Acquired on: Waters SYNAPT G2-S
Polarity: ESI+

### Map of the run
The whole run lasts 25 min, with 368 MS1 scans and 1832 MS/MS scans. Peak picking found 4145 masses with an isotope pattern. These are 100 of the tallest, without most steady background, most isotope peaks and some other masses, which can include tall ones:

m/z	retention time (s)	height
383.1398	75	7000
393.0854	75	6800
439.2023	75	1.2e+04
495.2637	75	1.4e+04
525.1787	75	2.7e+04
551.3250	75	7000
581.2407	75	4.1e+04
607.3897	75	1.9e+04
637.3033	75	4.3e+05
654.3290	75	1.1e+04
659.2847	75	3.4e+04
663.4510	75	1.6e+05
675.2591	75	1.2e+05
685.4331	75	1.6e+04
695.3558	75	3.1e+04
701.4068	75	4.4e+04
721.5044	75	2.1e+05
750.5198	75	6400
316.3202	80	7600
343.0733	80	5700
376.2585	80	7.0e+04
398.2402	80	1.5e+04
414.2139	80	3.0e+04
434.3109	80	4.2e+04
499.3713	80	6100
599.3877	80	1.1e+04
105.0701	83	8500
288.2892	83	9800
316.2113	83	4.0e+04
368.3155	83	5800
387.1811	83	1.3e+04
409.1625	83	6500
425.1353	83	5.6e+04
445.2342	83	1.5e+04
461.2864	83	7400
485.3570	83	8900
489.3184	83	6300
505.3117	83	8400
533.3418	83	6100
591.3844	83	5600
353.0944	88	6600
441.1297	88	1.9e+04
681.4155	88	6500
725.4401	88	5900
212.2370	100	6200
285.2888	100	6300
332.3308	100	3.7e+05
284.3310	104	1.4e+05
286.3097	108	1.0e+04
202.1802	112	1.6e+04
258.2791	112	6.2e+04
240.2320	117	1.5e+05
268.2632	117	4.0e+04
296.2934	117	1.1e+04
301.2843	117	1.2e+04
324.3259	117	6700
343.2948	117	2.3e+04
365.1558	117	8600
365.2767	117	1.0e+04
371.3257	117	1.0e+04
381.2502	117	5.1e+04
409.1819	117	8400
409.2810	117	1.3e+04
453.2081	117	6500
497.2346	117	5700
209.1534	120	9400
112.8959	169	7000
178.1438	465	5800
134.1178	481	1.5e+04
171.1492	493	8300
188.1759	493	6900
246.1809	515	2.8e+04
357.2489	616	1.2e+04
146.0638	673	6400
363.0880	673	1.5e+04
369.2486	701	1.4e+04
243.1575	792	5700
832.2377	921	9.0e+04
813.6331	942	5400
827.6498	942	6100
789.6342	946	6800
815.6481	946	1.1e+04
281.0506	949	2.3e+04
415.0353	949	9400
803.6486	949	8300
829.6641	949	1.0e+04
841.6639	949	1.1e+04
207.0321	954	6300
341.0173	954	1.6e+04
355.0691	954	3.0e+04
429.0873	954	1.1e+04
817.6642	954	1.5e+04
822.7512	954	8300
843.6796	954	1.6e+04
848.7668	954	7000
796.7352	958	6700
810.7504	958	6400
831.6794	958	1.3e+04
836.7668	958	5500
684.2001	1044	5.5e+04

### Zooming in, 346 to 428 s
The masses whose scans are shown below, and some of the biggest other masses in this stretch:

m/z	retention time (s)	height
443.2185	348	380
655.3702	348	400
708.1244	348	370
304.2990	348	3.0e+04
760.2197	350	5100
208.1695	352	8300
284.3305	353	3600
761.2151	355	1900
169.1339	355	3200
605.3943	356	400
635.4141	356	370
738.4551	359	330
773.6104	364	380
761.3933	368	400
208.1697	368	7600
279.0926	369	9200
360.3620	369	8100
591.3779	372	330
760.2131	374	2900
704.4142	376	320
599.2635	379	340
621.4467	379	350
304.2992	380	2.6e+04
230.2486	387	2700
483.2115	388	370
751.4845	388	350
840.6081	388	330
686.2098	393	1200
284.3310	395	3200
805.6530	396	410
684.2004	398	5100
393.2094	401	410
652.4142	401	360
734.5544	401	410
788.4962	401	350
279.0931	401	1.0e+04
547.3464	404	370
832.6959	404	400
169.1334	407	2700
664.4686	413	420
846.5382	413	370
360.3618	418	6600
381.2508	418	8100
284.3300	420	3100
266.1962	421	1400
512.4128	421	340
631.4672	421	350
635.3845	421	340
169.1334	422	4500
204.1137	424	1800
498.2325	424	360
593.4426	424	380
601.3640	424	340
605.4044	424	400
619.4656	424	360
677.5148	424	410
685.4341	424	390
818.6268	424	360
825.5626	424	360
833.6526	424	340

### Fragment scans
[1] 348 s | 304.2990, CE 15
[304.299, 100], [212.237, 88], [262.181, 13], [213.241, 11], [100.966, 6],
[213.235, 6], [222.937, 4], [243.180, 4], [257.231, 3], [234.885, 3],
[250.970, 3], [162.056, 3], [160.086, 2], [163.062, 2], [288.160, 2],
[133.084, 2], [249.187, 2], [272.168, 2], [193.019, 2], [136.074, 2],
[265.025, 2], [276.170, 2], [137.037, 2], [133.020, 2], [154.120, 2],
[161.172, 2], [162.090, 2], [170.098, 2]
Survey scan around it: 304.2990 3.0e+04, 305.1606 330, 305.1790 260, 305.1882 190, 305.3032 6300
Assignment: [M]+ of C21H38N; a weak lead is Benzododecinium, CCCCCCCCCCCC[N+](C)(C)Cc1ccccc1 or something close to it.
Peak formulas, by exact mass: m/z 304.299 C21H38N+ (precursor); m/z 212.237 C14H30N+ (C7H8 lost)
Structure candidates for C21H38N [M]+, most likely first: 0.32 Benzododecinium, CCCCCCCCCCCC[N+](C)(C)Cc1ccccc1; 0.68 not listed

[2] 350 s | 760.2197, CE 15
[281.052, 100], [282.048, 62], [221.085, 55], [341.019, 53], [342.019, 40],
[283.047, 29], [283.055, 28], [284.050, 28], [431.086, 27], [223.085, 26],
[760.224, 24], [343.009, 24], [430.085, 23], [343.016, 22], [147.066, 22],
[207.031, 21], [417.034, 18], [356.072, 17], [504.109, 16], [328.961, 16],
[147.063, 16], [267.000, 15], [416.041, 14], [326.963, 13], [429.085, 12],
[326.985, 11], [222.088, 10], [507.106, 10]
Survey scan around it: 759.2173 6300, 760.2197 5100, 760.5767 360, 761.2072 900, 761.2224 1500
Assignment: Likely siloxane background ion.

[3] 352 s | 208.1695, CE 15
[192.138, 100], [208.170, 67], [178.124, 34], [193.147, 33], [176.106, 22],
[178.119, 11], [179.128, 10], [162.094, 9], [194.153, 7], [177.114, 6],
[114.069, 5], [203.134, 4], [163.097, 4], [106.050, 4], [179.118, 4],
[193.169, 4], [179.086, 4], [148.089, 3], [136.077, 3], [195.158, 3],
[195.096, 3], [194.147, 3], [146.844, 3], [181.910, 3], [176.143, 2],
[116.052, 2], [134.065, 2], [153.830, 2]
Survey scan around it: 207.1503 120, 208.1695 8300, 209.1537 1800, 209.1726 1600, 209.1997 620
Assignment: Best ion formula, uncertain: C13H22NO+. This scan alone may not settle the call.
Peak formulas, by exact mass: m/z 208.170 C13H22NO+ (precursor); m/z 193.147 C12H19NO+•; m/z 192.138 C12H18NO+ (CH4 lost)
Structure candidates for C13H21NO [M+H]+, most likely first: 0.14 3,6-ditert-butyl-1H-pyridin-2-one, CC(C)(C)c1ccc(C(C)(C)C)c(=O)[nH]1; 0.86 not listed

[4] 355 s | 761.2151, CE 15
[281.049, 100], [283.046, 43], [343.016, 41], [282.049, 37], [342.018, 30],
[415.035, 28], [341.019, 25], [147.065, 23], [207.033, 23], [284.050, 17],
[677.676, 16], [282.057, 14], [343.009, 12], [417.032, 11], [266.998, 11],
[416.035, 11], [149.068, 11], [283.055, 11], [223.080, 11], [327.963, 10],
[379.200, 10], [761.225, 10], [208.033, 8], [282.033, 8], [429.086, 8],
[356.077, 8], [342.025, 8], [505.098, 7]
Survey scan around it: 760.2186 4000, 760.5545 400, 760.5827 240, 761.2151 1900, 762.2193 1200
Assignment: Likely siloxane background ion. This scan alone may not settle the call. The spectrum may be mixed.

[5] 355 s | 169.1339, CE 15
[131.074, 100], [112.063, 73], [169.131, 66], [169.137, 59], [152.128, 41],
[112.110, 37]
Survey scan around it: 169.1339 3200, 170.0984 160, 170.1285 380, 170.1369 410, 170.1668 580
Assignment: Best ion formula, uncertain: C9H17N2O+. This scan alone may not settle the call.

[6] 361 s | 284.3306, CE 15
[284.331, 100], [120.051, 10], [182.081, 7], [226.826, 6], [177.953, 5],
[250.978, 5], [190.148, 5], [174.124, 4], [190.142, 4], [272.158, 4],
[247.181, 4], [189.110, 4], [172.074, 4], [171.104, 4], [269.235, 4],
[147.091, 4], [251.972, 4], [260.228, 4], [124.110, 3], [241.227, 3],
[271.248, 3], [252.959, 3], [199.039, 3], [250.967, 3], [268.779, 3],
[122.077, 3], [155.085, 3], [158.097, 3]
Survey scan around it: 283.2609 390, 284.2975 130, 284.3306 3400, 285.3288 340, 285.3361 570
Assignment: Best ion formula, uncertain: C19H42N+.

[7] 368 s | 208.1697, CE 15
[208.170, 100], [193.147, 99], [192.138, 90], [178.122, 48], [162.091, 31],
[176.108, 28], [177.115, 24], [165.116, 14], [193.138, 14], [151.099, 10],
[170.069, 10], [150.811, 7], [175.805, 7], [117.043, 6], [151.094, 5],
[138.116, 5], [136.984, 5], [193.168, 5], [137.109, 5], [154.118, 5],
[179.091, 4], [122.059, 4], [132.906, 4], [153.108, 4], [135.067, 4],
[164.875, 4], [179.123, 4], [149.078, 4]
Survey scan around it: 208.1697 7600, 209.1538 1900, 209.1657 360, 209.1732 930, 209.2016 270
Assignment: Best ion formula, uncertain: C13H22NO+. This scan alone may not settle the call.
Peak formulas, by exact mass: m/z 208.170 C13H22NO+ (precursor); m/z 193.147 C12H19NO+•; m/z 192.138 C12H18NO+ (CH4 lost); m/z 178.122 C11H16NO+ (C2H6 lost); m/z 165.116 C10H15NO+•; m/z 151.099 C9H13NO+•

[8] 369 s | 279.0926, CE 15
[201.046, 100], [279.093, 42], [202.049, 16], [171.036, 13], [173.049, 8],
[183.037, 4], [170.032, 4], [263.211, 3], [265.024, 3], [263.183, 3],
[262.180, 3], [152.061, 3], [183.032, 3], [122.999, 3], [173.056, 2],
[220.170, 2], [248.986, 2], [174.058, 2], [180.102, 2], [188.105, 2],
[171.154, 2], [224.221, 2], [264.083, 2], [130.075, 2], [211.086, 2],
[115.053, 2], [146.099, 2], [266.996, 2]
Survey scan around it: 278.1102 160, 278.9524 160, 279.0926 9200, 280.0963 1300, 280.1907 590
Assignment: Tentatively Triphenylphosphine oxide, O=P(c1ccccc1)(c1ccccc1)c1ccccc1 (C18H15OP, [M+H]+). This scan alone may not settle the call.
Peak formulas, by exact mass: m/z 279.093 C18H16OP+ (precursor); m/z 201.046 C12H10OP+ (C6H6 lost)
Structure candidates for C18H15OP [M+H]+, most likely first: 0.70 Triphenylphosphine oxide, O=P(c1ccccc1)(c1ccccc1)c1ccccc1; 0.30 not listed

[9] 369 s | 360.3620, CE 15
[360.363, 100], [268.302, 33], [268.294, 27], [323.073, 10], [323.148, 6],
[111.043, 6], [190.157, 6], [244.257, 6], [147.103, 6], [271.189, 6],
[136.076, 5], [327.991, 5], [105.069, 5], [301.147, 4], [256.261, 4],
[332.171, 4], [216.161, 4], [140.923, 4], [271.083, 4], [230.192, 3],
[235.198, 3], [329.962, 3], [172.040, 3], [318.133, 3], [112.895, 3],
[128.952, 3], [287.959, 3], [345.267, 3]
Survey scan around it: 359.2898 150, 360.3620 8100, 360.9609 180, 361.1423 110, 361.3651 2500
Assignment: Best ion formula, uncertain: C25H46N+.

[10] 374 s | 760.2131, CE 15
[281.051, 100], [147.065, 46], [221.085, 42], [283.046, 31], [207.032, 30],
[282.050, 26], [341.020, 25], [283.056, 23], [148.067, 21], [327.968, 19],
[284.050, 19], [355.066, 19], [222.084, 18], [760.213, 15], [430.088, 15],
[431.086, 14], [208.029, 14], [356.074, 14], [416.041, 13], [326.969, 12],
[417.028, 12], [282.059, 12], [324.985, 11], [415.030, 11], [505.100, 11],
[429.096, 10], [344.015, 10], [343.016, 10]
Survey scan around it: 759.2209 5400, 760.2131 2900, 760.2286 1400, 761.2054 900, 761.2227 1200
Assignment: Likely siloxane background ion. The spectrum may be mixed.

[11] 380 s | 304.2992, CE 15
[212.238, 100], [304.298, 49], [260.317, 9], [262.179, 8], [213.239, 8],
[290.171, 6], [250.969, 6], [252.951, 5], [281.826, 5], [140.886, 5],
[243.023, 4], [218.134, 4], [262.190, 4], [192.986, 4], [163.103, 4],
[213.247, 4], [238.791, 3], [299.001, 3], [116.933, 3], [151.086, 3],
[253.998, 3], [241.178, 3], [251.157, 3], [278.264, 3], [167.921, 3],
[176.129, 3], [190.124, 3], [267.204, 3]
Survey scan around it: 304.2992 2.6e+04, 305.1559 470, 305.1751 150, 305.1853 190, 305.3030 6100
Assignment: [M]+ of C21H38N; a weak lead is Benzododecinium, CCCCCCCCCCCC[N+](C)(C)Cc1ccccc1 or something close to it.
Peak formulas, by exact mass: m/z 304.298 C21H38N+ (precursor); m/z 212.238 C14H30N+ (C7H8 lost)

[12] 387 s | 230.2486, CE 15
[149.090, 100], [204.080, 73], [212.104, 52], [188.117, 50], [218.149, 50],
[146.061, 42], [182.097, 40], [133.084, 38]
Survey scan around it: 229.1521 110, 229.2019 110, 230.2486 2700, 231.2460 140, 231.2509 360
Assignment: Best ion formula, uncertain: C14H32NO+. This scan alone may not settle the call. Much of the strong signal is not assigned to this ion.

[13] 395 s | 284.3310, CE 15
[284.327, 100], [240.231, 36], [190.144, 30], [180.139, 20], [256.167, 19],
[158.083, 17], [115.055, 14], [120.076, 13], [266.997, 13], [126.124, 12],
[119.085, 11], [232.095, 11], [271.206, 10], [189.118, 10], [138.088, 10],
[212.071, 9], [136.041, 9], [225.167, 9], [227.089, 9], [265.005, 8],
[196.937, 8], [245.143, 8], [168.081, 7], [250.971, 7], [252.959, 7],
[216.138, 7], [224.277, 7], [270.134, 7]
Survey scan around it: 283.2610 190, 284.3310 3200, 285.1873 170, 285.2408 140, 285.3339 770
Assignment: No annotation.

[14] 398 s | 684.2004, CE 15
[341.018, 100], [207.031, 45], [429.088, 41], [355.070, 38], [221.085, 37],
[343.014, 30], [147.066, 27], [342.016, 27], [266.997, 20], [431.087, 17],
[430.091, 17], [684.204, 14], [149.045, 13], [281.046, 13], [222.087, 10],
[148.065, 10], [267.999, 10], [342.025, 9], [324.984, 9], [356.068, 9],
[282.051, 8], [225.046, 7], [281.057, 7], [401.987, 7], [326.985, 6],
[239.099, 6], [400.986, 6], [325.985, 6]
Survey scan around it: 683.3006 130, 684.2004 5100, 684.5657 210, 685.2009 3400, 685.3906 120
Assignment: Likely siloxane background ion.

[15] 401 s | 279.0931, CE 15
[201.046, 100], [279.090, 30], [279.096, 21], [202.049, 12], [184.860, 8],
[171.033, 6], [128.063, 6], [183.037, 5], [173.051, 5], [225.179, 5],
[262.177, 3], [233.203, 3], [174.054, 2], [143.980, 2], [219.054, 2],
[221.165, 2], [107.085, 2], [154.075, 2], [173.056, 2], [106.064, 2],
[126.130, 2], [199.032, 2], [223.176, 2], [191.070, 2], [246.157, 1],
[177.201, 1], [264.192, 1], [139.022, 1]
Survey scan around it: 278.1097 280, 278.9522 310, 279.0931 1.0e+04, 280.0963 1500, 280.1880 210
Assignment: Tentatively Triphenylphosphine oxide, O=P(c1ccccc1)(c1ccccc1)c1ccccc1 (C18H15OP, [M+H]+). This scan alone may not settle the call.
Peak formulas, by exact mass: m/z 279.096 C18H16OP+ (precursor); m/z 279.090 C18H16OP+ (precursor); m/z 201.046 C12H10OP+ (C6H6 lost)
Structure candidates for C18H15OP [M+H]+, most likely first: 0.54 Triphenylphosphine oxide, O=P(c1ccccc1)(c1ccccc1)c1ccccc1; 0.46 not listed

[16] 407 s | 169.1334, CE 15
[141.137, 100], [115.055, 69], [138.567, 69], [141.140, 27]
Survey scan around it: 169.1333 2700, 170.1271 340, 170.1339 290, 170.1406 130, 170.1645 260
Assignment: Best ion formula, uncertain: C9H17N2O+. Much of the strong signal is not assigned to this ion.

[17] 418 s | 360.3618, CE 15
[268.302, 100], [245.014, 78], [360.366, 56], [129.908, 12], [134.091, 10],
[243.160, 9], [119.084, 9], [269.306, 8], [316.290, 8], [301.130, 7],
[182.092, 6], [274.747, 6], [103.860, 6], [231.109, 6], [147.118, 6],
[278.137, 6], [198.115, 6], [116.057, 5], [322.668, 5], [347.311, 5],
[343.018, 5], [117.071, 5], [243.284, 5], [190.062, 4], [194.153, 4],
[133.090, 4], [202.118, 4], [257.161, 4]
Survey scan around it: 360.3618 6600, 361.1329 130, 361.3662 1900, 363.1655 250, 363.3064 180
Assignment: Composition C25H46N+; not identified further.

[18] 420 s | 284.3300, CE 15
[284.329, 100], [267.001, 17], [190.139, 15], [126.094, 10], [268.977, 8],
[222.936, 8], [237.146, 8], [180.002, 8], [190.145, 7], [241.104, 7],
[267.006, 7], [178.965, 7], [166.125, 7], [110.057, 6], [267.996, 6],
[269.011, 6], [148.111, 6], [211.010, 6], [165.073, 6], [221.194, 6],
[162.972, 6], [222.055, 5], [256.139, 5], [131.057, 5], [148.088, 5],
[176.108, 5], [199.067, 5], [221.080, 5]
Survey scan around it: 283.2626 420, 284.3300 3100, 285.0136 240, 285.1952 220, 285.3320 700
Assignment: No annotation.

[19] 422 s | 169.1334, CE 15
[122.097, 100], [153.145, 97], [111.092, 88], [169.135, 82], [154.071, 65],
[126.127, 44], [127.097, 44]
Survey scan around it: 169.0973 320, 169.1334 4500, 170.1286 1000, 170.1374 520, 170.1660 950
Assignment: Best ion formula, uncertain: C9H17N2O+.
Peak formulas, by exact mass: m/z 169.135 C9H17N2O+ (precursor); m/z 126.127 C8H16N+ (HNCO lost); m/z 122.097 C8H12N+ (CH5NO lost); m/z 111.092 C6H11N2+ (C3H6O lost)
Structure candidates, most likely first: 0.08 CNC1C2C[N+]3(C)CCC(O2)C13 as [M]+; 0.04 C1CCN2CC3CONC3C2C1 as [M+H]+; 0.88 not listed

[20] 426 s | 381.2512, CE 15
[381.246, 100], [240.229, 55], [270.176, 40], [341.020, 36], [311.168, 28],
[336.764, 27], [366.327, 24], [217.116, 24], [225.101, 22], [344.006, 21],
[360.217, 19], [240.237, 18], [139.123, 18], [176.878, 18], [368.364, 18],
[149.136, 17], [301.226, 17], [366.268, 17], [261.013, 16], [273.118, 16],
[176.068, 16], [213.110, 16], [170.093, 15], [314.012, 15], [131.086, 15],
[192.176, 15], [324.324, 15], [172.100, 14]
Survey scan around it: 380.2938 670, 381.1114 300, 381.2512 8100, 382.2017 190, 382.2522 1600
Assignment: Small ions: 170.093 C7H12N3O2+, 139.123 C8H15N2+, 131.086 C10H11+.

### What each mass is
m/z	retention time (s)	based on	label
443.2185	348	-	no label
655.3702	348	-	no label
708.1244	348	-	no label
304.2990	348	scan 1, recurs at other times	tentatively Benzododecinium or an isomer, C21H38N [M]+, usually a lab contaminant (perhaps background, or a peak's tail)
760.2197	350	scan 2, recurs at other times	probably a siloxane background ion (perhaps background, or a peak's tail)
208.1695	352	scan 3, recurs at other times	tentatively C13H22NO+ (perhaps background, or a peak's tail)
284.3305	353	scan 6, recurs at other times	tentatively C19H42N+ (perhaps background, or a peak's tail)
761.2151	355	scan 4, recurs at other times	probably a siloxane background ion (perhaps background, or a peak's tail)
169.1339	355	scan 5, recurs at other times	tentatively C9H17N2O+ (perhaps background, or a peak's tail)
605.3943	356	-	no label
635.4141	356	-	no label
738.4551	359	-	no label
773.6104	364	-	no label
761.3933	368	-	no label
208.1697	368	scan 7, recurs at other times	tentatively C13H22NO+ (perhaps background, or a peak's tail)
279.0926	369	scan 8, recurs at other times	tentatively Triphenylphosphine oxide, C18H15OP [M+H]+, usually a lab contaminant (perhaps background, or a peak's tail)
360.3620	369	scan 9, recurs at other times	tentatively C25H46N+ (perhaps background, or a peak's tail)
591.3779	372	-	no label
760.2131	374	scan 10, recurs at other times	probably a siloxane background ion (perhaps background, or a peak's tail)
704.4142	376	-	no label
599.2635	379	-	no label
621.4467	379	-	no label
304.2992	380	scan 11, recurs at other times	tentatively Benzododecinium or an isomer, C21H38N [M]+, usually a lab contaminant (perhaps background, or a peak's tail)
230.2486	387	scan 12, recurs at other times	tentatively C14H32NO+ (the spectrum may be mixed) (perhaps background, or a peak's tail)
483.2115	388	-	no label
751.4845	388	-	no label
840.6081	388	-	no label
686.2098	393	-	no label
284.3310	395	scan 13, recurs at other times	no label (perhaps background, or a peak's tail)
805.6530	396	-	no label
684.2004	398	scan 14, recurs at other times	probably a siloxane background ion (perhaps background, or a peak's tail)
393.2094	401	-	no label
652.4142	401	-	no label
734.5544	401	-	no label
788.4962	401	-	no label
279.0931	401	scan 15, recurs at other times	tentatively Triphenylphosphine oxide, C18H15OP [M+H]+, usually a lab contaminant (perhaps background, or a peak's tail)
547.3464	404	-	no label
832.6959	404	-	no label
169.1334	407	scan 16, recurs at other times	tentatively C9H17N2O+ (the spectrum may be mixed) (perhaps background, or a peak's tail)
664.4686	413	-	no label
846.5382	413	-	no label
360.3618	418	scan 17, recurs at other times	probably C25H46N+ (perhaps background, or a peak's tail)
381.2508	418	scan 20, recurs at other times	no label (perhaps background, or a peak's tail)
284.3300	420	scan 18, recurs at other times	no label (perhaps background, or a peak's tail)
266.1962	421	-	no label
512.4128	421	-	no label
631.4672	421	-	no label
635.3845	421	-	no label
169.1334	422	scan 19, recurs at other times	tentatively C9H17N2O+ (perhaps background, or a peak's tail)
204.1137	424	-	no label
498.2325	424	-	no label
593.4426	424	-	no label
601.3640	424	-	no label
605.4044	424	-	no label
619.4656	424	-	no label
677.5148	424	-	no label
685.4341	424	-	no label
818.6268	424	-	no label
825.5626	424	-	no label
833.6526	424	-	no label